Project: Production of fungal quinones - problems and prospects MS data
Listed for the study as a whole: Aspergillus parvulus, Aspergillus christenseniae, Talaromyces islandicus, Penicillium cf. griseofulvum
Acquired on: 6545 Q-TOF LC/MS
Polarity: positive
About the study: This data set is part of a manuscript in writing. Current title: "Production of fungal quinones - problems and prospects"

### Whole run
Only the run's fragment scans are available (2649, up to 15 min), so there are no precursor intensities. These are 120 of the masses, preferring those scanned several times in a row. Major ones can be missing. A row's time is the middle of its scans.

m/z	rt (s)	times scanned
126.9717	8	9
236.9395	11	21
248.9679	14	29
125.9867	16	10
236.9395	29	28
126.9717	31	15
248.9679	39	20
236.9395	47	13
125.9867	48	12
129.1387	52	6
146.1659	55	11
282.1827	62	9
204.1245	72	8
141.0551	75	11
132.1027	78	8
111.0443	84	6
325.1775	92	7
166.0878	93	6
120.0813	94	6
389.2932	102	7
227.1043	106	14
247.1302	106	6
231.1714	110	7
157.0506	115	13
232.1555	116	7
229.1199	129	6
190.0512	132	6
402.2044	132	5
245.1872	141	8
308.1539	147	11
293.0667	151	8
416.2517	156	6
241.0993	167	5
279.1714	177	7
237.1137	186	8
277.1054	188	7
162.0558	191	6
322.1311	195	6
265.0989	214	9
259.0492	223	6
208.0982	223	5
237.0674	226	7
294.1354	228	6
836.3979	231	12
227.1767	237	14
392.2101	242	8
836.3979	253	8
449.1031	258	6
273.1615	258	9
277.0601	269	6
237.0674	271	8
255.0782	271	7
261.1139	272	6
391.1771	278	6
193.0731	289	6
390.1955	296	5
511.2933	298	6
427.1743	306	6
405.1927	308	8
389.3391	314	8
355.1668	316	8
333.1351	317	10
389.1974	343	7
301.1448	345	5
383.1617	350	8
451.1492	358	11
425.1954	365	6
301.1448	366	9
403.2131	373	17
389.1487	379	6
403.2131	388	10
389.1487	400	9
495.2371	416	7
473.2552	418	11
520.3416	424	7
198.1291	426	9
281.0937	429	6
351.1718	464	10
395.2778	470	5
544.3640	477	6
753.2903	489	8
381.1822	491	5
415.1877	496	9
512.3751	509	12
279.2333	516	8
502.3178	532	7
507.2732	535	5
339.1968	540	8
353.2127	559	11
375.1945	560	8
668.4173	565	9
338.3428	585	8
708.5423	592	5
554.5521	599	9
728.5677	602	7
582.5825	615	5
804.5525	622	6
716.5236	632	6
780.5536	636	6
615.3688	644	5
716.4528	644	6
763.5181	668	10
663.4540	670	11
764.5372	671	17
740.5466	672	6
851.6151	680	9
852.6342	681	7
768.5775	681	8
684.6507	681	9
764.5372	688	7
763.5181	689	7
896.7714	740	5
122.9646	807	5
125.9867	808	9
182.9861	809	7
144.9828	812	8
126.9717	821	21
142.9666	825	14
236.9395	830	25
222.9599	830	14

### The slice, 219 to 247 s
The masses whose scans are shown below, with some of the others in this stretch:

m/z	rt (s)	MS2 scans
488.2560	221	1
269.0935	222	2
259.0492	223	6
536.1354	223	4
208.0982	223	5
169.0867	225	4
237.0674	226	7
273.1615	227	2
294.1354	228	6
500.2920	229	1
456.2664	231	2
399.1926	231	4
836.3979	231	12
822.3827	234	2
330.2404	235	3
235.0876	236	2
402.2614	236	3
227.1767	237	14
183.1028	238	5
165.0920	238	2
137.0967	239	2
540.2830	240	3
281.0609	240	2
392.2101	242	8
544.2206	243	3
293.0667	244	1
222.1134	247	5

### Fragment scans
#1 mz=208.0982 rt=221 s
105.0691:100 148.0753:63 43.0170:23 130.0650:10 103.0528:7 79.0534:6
Ion C11H14NO3+, likely [M+H]+ of C11H13NO3; structure open. (p = 0.89).
Annotated peaks:
- 148.0753: C9H10NO+ loss of C2H4O2
- 130.0650: C9H8N+ loss of C2H6O3
- 105.0691: C8H9+
- 79.0534: C6H7+
- 43.0170: C2H3O+
Ranked candidates for C11H13NO3 [M+H]+:
- methyl 2-oxo-2-(2-phenylethylamino)acetate, COC(=O)C(=O)NCCc1ccccc1 22%
- 3-oxo-3-(2-phenylethylamino)propanoic acid, O=C(O)CC(=O)NCCc1ccccc1 (in silico) 14%
- none of these 64%

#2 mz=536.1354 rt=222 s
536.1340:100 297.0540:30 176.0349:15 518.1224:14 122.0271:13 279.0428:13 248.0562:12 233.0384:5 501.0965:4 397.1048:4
Ion C23H26N3O10S+, likely [M+H]+ of C23H25N3O10S; structure open. (p = 0.76).
Annotated peaks:
- 536.1340: C23H26N3O10S+ precursor
- 518.1224: C23H24N3O9S+ loss of H2O
- 501.0965: C23H21N2O9S+ loss of H2O + NH3
- 397.1048: C17H21N2O7S+
- 248.0562: C12H10NO5+
- 176.0349: C9H6NO3+
- 122.0271: C3H8NO2S+

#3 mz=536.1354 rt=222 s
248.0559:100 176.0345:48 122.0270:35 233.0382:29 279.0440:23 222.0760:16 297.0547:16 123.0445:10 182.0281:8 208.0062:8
Ion C23H26N3O10S+, likely [M+H]+ of C23H25N3O10S; structure open. A better scan would help confirm this. (p = 0.72).
Annotated peaks:
- 248.0559: C12H10NO5+
- 222.0760: C11H12NO4+
- 208.0062: C9H6NO3S+
- 182.0281: C4H8NO7+
- 176.0345: C9H6NO3+
- 123.0445: C7H7O2+
- 122.0270: C3H8NO2S+

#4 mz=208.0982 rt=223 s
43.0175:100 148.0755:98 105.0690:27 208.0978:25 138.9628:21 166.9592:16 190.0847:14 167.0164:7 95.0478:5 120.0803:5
Ion C11H14NO3+, likely [M+H]+ of C11H13NO3; structure open. (p = 0.82).
Annotated peaks:
- 208.0978: C11H14NO3+ precursor
- 190.0847: C11H12NO2+ loss of H2O
- 148.0755: C9H10NO+ loss of C2H4O2
- 120.0803: C8H10N+ loss of C3H4O3
- 105.0690: C8H9+
- 43.0175: C2H3O+

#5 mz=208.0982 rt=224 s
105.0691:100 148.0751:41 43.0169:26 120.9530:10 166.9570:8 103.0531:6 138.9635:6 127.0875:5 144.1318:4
Ion C11H14NO3+, likely [M+H]+ of C11H13NO3; structure open. (p = 0.86).
Annotated peaks:
- 148.0751: C9H10NO+ loss of C2H4O2
- 105.0691: C8H9+
- 103.0531: C8H7+
- 43.0169: C2H3O+
Ranked candidates for C11H13NO3 [M+H]+:
- methyl 2-oxo-2-(2-phenylethylamino)acetate, COC(=O)C(=O)NCCc1ccccc1 22%
- 3-oxo-3-(2-phenylethylamino)propanoic acid, O=C(O)CC(=O)NCCc1ccccc1 (in silico) 14%
- none of these 64%

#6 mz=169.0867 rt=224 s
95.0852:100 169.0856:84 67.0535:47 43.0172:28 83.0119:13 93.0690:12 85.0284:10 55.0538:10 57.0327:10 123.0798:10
Ion C9H13O3+, likely [M+H]+ of C9H12O3; structure open. (p = 0.98). Likely class: Pyrans.
Annotated peaks:
- 169.0856: C9H13O3+ precursor
- 123.0798: C8H11O+ loss of CH2O2
- 95.0852: C7H11+ loss of C2H2O3
- 93.0690: C7H9+ loss of C2H4O3
- 85.0284: C4H5O2+ loss of C5H8O
- 83.0119: C4H3O2+ loss of C5H10O
- 67.0535: C5H7+
- 57.0327: C3H5O+
- 55.0538: C4H7+
- 43.0172: C2H3O+
Ranked candidates for C9H12O3 [M+H]+:
- CCc1oc(=O)c(C)c(O)c1C 18%
- Germicidin D, Cc1c(O)cc(C(C)C)oc1=O 4%
- none of these 78%

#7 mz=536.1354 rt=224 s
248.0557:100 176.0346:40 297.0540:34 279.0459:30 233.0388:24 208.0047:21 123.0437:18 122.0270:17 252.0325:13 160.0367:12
Ion C23H26N3O10S+, likely [M+H]+ of C23H25N3O10S; structure open. A better scan would help confirm this. (p = 0.72).
Annotated peaks:
- 252.0325: C11H10NO4S+
- 208.0047: C9H6NO3S+
- 176.0346: C9H6NO3+
- 123.0437: C7H7O2+
- 122.0270: C3H8NO2S+

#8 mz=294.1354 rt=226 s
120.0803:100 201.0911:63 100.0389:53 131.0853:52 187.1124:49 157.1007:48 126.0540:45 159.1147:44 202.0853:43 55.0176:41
Ion C15H20NO5+, likely [M+H]+ of C15H19NO5; structure open. (p = 0.82).
Annotated peaks:
- 202.0853: C12H12NO2+ loss of C3H8O3
- 201.0911: C13H13O2+ loss of C2H7NO3
- 187.1124: C13H15O+
- 157.1007: C12H13+
- 131.0853: C10H11+
- 126.0540: C6H8NO2+
- 120.0803: C8H10N+
- 100.0389: C4H6NO2+
- 55.0176: C3H3O+
Ranked candidates for C15H19NO5 [M+H]+:
- Brasilamide M, CC(=CC(=O)CC12C(=O)OC3(CO)CCC1CC32)C(N)=O 6%
- Psganpene D, CC1=C(CC2(C)C(C=O)=CC(O)C(O)C2C)C(=O)NC1=O 5%
- none of these 89%

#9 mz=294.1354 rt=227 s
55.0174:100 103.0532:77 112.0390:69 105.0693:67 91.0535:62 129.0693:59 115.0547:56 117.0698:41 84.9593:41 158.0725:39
Ion C15H20NO5+, likely [M+H]+ of C15H19NO5; structure open. (p = 0.82).
Annotated peaks:
- 158.0725: C11H10O+•
- 129.0693: C10H9+
- 117.0698: C9H9+
- 115.0547: C9H7+
- 112.0390: C5H6NO2+
- 105.0693: C8H9+
- 103.0532: C8H7+
- 91.0535: C7H7+
- 55.0174: C3H3O+
Ranked candidates for C15H19NO5 [M+H]+:
- Brasilamide A, CC(=CC(=O)CC12C(=O)OC3(O)CC1CC2C3C)C(N)=O 7%
- Brasilamide M, CC(=CC(=O)CC12C(=O)OC3(CO)CCC1CC32)C(N)=O 5%
- none of these 88%

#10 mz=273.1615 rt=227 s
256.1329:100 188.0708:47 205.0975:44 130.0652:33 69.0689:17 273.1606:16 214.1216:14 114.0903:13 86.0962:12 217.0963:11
Ion C16H21N2O2+, likely [M+H]+ of C16H20N2O2; structure open. (p = 0.95). Likely class: Indoles and derivatives.
Annotated peaks:
- 273.1606: C16H21N2O2+ precursor
- 256.1329: C16H18NO2+ loss of NH3
- 217.0963: C12H13N2O2+ loss of C4H8
- 214.1216: C14H16NO+ loss of C2H5NO
- 205.0975: C11H13N2O2+ loss of C5H8
- 188.0708: C11H10NO2+ loss of C5H11N
- 130.0652: C9H8N+
- 114.0903: C6H12NO+
- 86.0962: C5H12N+
- 69.0689: C5H9+
Ranked candidates for C16H20N2O2 [M+H]+:
- CC(C)=CCc1cccc2[nH]cc(CC(N)C(=O)O)c12 20%
- R-n-dmat, C=CC(C)(C)n1cc(CC(N)C(=O)O)c2ccccc21 12%
- 2-amino-3-[1-(3-methylbut-2-enyl)indol-3-yl]propanoic acid, CC(C)=CCn1cc(CC(N)C(=O)O)c2ccccc21 4%
- 7-(3-methylbut-2-enyl)-tryptophan, CC(C)=CCc1cccc2c(CC(N)C(=O)O)c[nH]c12 4%
- CC(C)=CCc1ccc2c(CC(N)C(=O)O)c[nH]c2c1 4%
- none of these 56%

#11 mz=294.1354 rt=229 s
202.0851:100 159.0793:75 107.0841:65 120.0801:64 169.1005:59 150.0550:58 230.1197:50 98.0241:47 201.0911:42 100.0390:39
Ion C15H20NO5+, likely [M+H]+ of C15H19NO5; structure open. (p = 0.85).
Annotated peaks:
- 202.0851: C12H12NO2+ loss of C3H8O3
- 201.0911: C13H13O2+ loss of C2H7NO3
- 169.1005: C13H13+
- 159.0793: C11H11O+
- 150.0550: C8H8NO2+
- 120.0801: C8H10N+
- 100.0390: C4H6NO2+
- 98.0241: C4H4NO2+

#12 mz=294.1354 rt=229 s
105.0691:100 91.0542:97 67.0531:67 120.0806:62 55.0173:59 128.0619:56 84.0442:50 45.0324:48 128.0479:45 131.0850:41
Ion C15H20NO5+, likely [M+H]+ of C15H19NO5; structure open. (p = 0.82).
Annotated peaks:
- 131.0850: C10H11+
- 128.0619: C10H8+•
- 120.0806: C8H10N+
- 105.0691: C8H9+
- 91.0542: C7H7+
- 84.0442: C4H6NO+
- 67.0531: C5H7+
- 55.0173: C3H3O+
- 45.0324: C2H5O+
Ranked candidates for C15H19NO5 [M+H]+:
- 2-[(4-ethoxy-4-oxobutanoyl)amino]-3-phenylpropanoic acid, CCOC(=O)CCC(=O)NC(Cc1ccccc1)C(=O)O 6%
- Brasilamide A, CC(=CC(=O)CC12C(=O)OC3(O)CC1CC2C3C)C(N)=O 4%
- Phenatic acid A, Cc1cc(C)c(O)c(C(=O)CC(CC(N)=O)CC(=O)O)c1 3%
- none of these 87%

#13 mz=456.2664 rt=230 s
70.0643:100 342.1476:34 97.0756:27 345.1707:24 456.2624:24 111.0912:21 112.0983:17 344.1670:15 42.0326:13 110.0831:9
Small ions: 111.0912 C6H11N2+, 97.0756 C5H9N2+, 70.0643 C4H8N+. Possible markers: 70.0643 (proline immonium). Ranked ion formulas (unconfirmed): C29H34N3O2+ 0.31. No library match.

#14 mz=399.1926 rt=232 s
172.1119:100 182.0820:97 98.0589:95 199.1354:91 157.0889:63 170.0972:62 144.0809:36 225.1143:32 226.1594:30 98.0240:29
Tentative composition C22H27N2O5+. (p = 0.56).
Annotated peaks:
- 226.1594: C16H20N+
- 225.1143: C15H15NO+•
- 199.1354: C14H17N+•
- 172.1119: C12H14N+
- 157.0889: C11H11N+•
- 144.0809: C10H10N+
- 98.0589: C5H8NO+
- 98.0240: C4H4NO2+

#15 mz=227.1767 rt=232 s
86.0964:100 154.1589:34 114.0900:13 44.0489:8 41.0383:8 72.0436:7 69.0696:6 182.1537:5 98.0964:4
Composition C12H23N2O2+; not identified further. (p = 1.00). Likely class: Carboxylic acids and derivatives.
Annotated peaks:
- 182.1537: C11H20NO+ loss of CH3NO
- 154.1589: C10H20N+ loss of C2H3NO2
- 114.0900: C6H12NO+
- 98.0964: C6H12N+
- 86.0964: C5H12N+
- 72.0436: C3H6NO+
- 69.0696: C5H9+
- 44.0489: C2H6N+
- 41.0383: C3H5+

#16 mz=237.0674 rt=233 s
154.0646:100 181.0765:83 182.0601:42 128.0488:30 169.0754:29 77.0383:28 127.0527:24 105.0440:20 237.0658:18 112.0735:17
Composition C14H9N2O2+; not identified further. (p = 1.00).
Annotated peaks:
- 237.0658: C14H9N2O2+ precursor
- 182.0601: C12H8NO+ loss of C2HNO
- 181.0765: C12H9N2+ loss of C2O2
- 154.0646: C11H8N+ loss of C3HNO2
- 128.0488: C9H6N+
- 105.0440: C6H5N2+
- 77.0383: C6H5+

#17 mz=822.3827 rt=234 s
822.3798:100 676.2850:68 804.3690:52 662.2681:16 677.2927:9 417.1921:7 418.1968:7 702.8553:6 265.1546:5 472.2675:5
Tentative composition C42H53N7NaO9+. (p = 0.53).
Annotated peaks:
- 822.3798: C42H53N7NaO9+ precursor
- 804.3690: C42H51N7NaO8+ loss of H2O

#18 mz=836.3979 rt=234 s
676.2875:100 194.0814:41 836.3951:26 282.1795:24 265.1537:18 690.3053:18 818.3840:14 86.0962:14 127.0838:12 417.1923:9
Neutral losses: H2O to 818.3840. Small ions: 86.0962 C5H12N+. No formula scored well. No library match.

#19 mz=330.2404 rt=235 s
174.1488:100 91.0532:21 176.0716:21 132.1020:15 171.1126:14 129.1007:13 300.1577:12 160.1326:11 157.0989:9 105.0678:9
Ion C16H32N3O4+, likely [M+H]+ of C16H31N3O4; structure open. A better scan would help confirm this. (p = 0.89).
Annotated peaks:
- 174.1488: C9H20NO2+
- 171.1126: C8H15N2O2+
- 160.1326: C8H18NO2+
- 132.1020: C6H14NO2+
- 91.0532: C7H7+

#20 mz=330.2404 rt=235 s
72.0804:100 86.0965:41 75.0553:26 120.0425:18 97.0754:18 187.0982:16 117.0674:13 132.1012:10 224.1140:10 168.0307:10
Ion C16H32N3O4+, likely [M+H]+ of C16H31N3O4; structure open. A better scan would help confirm this. (p = 0.89).
Annotated peaks:
- 132.1012: C6H14NO2+
- 97.0754: C5H9N2+
- 86.0965: C5H12N+
- 75.0553: C2H7N2O+
- 72.0804: C4H10N+

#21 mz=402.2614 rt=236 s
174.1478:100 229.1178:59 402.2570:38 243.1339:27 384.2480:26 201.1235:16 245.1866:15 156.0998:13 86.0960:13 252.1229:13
Ion C19H36N3O6+, likely [M+H]+ of C19H35N3O6; structure open. (p = 0.90).
Annotated peaks:
- 402.2570: C19H36N3O6+ precursor
- 384.2480: C19H34N3O5+ loss of H2O
- 245.1866: C12H25N2O3+
- 243.1339: C11H19N2O4+
- 229.1178: C10H17N2O4+
- 201.1235: C9H17N2O3+
- 174.1478: C9H20NO2+
- 86.0960: C5H12N+

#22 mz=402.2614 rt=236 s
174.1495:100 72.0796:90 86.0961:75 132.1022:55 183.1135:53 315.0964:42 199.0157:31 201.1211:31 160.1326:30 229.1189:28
Ion C19H36N3O6+, likely [M+H]+ of C19H35N3O6; structure open. (p = 0.88). Likely class: Polypeptides. A better scan would help confirm this.
Annotated peaks:
- 229.1189: C10H17N2O4+
- 183.1135: C9H15N2O2+
- 174.1495: C9H20NO2+
- 160.1326: C8H18NO2+
- 132.1022: C6H14NO2+
- 86.0961: C5H12N+
- 72.0796: C4H10N+

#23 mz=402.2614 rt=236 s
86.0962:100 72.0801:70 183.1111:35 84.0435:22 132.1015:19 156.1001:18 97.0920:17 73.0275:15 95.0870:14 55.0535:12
Ion C19H36N3O6+, likely [M+H]+ of C19H35N3O6; structure open. (p = 0.88). Likely class: Polypeptides. A better scan would help confirm this.
Annotated peaks:
- 183.1111: C9H15N2O2+
- 132.1015: C6H14NO2+
- 86.0962: C5H12N+
- 84.0435: C4H6NO+
- 73.0275: C3H5O2+
- 72.0801: C4H10N+
- 55.0535: C4H7+

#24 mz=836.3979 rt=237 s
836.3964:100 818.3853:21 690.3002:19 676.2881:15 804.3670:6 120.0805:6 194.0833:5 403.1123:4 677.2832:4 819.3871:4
Tentative composition C43H55N7NaO9+. (p = 0.57).
Annotated peaks:
- 836.3964: C43H55N7NaO9+ precursor
- 818.3853: C43H53N7NaO8+ loss of H2O
- 804.3670: C42H51N7NaO8+ loss of CH4O
- 194.0833: C13H10N2+•
- 120.0805: C8H10N+

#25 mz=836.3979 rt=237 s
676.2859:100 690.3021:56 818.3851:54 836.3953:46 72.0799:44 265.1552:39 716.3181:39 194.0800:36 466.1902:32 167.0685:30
Small ions: 72.0799 C4H10N+. No formula scored well. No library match.

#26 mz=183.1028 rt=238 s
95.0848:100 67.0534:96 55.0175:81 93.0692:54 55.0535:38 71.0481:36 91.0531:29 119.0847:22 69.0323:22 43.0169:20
Ion C10H15O3+, likely [M+H]+ of C10H14O3; structure open. (p = 0.87).
Annotated peaks:
- 119.0847: C9H11+ loss of CH2O2 + H2O
- 95.0848: C7H11+ loss of C3H4O3
- 93.0692: C7H9+ loss of C3H6O3
- 91.0531: C7H7+ loss of C3H8O3
- 71.0481: C4H7O+
- 69.0323: C4H5O+
- 67.0534: C5H7+
- 55.0535: C4H7+
- 55.0175: C3H3O+
- 43.0169: C2H3O+

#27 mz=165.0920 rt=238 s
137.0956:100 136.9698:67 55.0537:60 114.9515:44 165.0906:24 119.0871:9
Composition C10H13O2+; not identified further. (p = 0.99).
Annotated peaks:
- 165.0906: C10H13O2+ precursor
- 137.0956: C9H13O+ loss of CO
- 55.0537: C4H7+
Ranked candidates for C10H12O2 [M+H]+:
- 6-methyl-4,5,6,7-tetrahydro-1-benzofuran-7-carbaldehyde, CC1CCc2ccoc2C1C=O 24%
- 4-methyl-2-[(1E)-3-methylbuta-1,3-dienyl]-2H-furan-5-one, C=C(C)C=CC1C=C(C)C(=O)O1 12%
- Cc1c(C)c2c(C)c(C)c1OO2 9%
- 2,3,4,6,7,8-hexahydronaphthalene-1,5-dione, O=C1CCCC2=C1CCCC2=O 5%
- none of these 50%

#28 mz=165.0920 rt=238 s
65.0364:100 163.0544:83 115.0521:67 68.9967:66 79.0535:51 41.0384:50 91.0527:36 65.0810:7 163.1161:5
Composition C10H13O2+; not identified further. Some main peaks are unassigned, so the spectrum may be mixed.

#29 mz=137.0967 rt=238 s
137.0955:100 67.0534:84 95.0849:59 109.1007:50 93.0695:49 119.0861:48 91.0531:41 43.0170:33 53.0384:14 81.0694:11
Composition C9H13O+; not identified further. (p = 1.00).
Annotated peaks:
- 137.0955: C9H13O+ precursor
- 119.0861: C9H11+ loss of H2O
- 109.1007: C8H13+ loss of CO
- 95.0849: C7H11+ loss of C2H2O
- 93.0695: C7H9+ loss of C2H4O
- 91.0531: C7H7+ loss of C2H6O
- 81.0694: C6H9+ loss of C3H4O
- 67.0534: C5H7+ loss of C4H6O
- 53.0384: C4H5+ loss of C5H8O
- 43.0170: C2H3O+ loss of C7H10

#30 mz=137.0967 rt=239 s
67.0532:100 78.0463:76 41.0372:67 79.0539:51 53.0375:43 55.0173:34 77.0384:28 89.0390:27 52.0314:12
[M+H]+ of C9H12O; best candidate, uncertain: nonatrienal, CCC=CC=CC=CC=O. (p = 0.54).
Annotated peaks:
- 89.0390: C7H5+
- 79.0539: C6H7+ loss of C3H6O
- 78.0463: C6H6+•
- 77.0384: C6H5+ loss of C3H8O
- 67.0532: C5H7+ loss of C4H6O
- 55.0173: C3H3O+ loss of C6H10
- 53.0375: C4H5+ loss of C5H8O
Ranked candidates for C9H12O [M+H]+:
- nonatrienal, CCC=CC=CC=CC=O 54%
- none of these 46%

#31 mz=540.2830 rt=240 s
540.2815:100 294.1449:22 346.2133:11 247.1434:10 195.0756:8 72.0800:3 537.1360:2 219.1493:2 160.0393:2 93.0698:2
Tentative composition C28H38N5O6+. (p = 0.57).
Annotated peaks:
- 540.2815: C28H38N5O6+ precursor
- 294.1449: C14H20N3O4+
- 247.1434: C14H19N2O2+
- 219.1493: C13H19N2O+
- 195.0756: C9H11N2O3+
- 160.0393: C9H6NO2+
- 93.0698: C7H9+
- 72.0800: C4H10N+

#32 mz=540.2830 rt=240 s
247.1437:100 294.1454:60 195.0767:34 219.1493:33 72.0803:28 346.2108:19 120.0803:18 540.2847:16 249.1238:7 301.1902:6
Tentative composition C28H38N5O6+. (p = 0.57).
Annotated peaks:
- 540.2847: C28H38N5O6+ precursor
- 346.2108: C19H28N3O3+
- 301.1902: C18H25N2O2+
- 249.1238: C13H17N2O3+
- 247.1437: C14H19N2O2+
- 219.1493: C13H19N2O+
- 195.0767: C9H11N2O3+
- 120.0803: C8H10N+
- 72.0803: C4H10N+

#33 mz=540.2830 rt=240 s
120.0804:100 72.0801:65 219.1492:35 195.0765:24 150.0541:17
Small ions: 120.0804 C8H10N+, 72.0801 C4H10N+. Possible markers: 120.0804 (phenylalanine immonium). No formula scored well. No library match.

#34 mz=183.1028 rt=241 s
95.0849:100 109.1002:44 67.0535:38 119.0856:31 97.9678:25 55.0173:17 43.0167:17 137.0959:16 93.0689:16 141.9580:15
Ion C10H15O3+, likely [M+H]+ of C10H14O3; structure open. (p = 0.96).
Annotated peaks:
- 137.0959: C9H13O+ loss of CH2O2
- 119.0856: C9H11+ loss of CH2O2 + H2O
- 109.1002: C8H13+ loss of C2H2O3
- 95.0849: C7H11+ loss of C3H4O3
- 93.0689: C7H9+ loss of C3H6O3
- 67.0535: C5H7+
- 55.0173: C3H3O+
- 43.0167: C2H3O+

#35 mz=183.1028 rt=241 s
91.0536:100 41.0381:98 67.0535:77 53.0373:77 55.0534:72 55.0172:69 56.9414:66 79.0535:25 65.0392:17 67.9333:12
Ion C10H15O3+, likely [M+H]+ of C10H14O3; structure open. (p = 0.84).
Annotated peaks:
- 91.0536: C7H7+ loss of C3H8O3
- 79.0535: C6H7+
- 67.0535: C5H7+
- 65.0392: C5H5+
- 55.0534: C4H7+
- 55.0172: C3H3O+
- 53.0373: C4H5+
- 41.0381: C3H5+

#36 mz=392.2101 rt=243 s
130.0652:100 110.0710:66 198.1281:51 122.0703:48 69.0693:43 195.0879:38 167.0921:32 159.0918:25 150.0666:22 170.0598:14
C22H25N5O2, seen as [M+H]+. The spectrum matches Roquefortine D, C=CC(C)(C)C12CC3C(=O)NC(Cc4cnc[nH]4)C(=O)N3C1Nc1ccccc12 (MSI level 2).
Annotated peaks:
- 198.1281: C14H16N+
- 195.0879: C8H11N4O2+
- 170.0598: C11H8NO+
- 167.0921: C7H11N4O+
- 159.0918: C10H11N2+
- 150.0666: C7H8N3O+
- 130.0652: C9H8N+
- 122.0703: C6H8N3+
- 110.0710: C5H8N3+ histidine immonium
- 69.0693: C5H9+ (*C(C)(C)C=C)

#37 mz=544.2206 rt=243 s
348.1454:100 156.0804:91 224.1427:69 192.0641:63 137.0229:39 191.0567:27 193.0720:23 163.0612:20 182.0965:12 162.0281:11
Small ions: 156.0804 C11H10N+. No formula scored well. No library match.

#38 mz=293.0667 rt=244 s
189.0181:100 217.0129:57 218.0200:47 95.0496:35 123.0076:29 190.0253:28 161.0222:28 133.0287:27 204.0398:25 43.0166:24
Ion C14H13O7+, likely [M+H]+ of C14H12O7; structure open. (p = 0.97).
Annotated peaks:
- 218.0200: C11H6O5+•
- 204.0398: C11H8O4+•
- 190.0253: C10H6O4+•
- 161.0222: C9H5O3+
- 133.0287: C8H5O2+
- 95.0496: C6H7O+

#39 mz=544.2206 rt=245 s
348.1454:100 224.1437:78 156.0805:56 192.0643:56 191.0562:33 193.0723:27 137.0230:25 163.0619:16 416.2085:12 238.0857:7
Small ions: 156.0805 C11H10N+. Ranked ion formulas (unconfirmed): C28H34NO10+ 0.49. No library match.

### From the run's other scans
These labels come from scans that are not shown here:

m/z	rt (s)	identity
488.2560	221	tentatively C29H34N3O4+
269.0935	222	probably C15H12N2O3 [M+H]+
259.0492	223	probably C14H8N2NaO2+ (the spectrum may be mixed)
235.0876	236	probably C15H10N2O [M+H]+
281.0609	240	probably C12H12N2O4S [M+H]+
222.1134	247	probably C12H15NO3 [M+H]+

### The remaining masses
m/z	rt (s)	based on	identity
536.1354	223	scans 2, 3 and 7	probably C23H25N3O10S [M+H]+
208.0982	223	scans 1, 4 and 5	probably C11H13NO3 [M+H]+
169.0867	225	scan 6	probably C9H12O3 [M+H]+
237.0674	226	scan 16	C14H9N2O2+
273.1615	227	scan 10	probably C16H20N2O2 [M+H]+
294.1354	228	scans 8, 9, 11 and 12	probably C15H19NO5 [M+H]+
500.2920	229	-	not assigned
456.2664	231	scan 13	not assigned
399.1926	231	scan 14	tentatively C22H27N2O5+
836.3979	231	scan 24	tentatively C43H55N7NaO9+
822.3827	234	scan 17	tentatively C42H53N7NaO9+
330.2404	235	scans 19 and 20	probably C16H31N3O4 [M+H]+
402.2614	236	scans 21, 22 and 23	probably C19H35N3O6 [M+H]+
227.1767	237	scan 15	C12H23N2O2+
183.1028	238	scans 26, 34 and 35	probably C10H14O3 [M+H]+
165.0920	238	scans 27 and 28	C10H13O2+
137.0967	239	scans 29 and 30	tentatively nonatrienal, C9H12O [M+H]+
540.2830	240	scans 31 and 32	tentatively C28H38N5O6+
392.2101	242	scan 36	putatively Roquefortine D, C22H25N5O2 [M+H]+
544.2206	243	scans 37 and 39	not assigned
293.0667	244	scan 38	probably C14H12O7 [M+H]+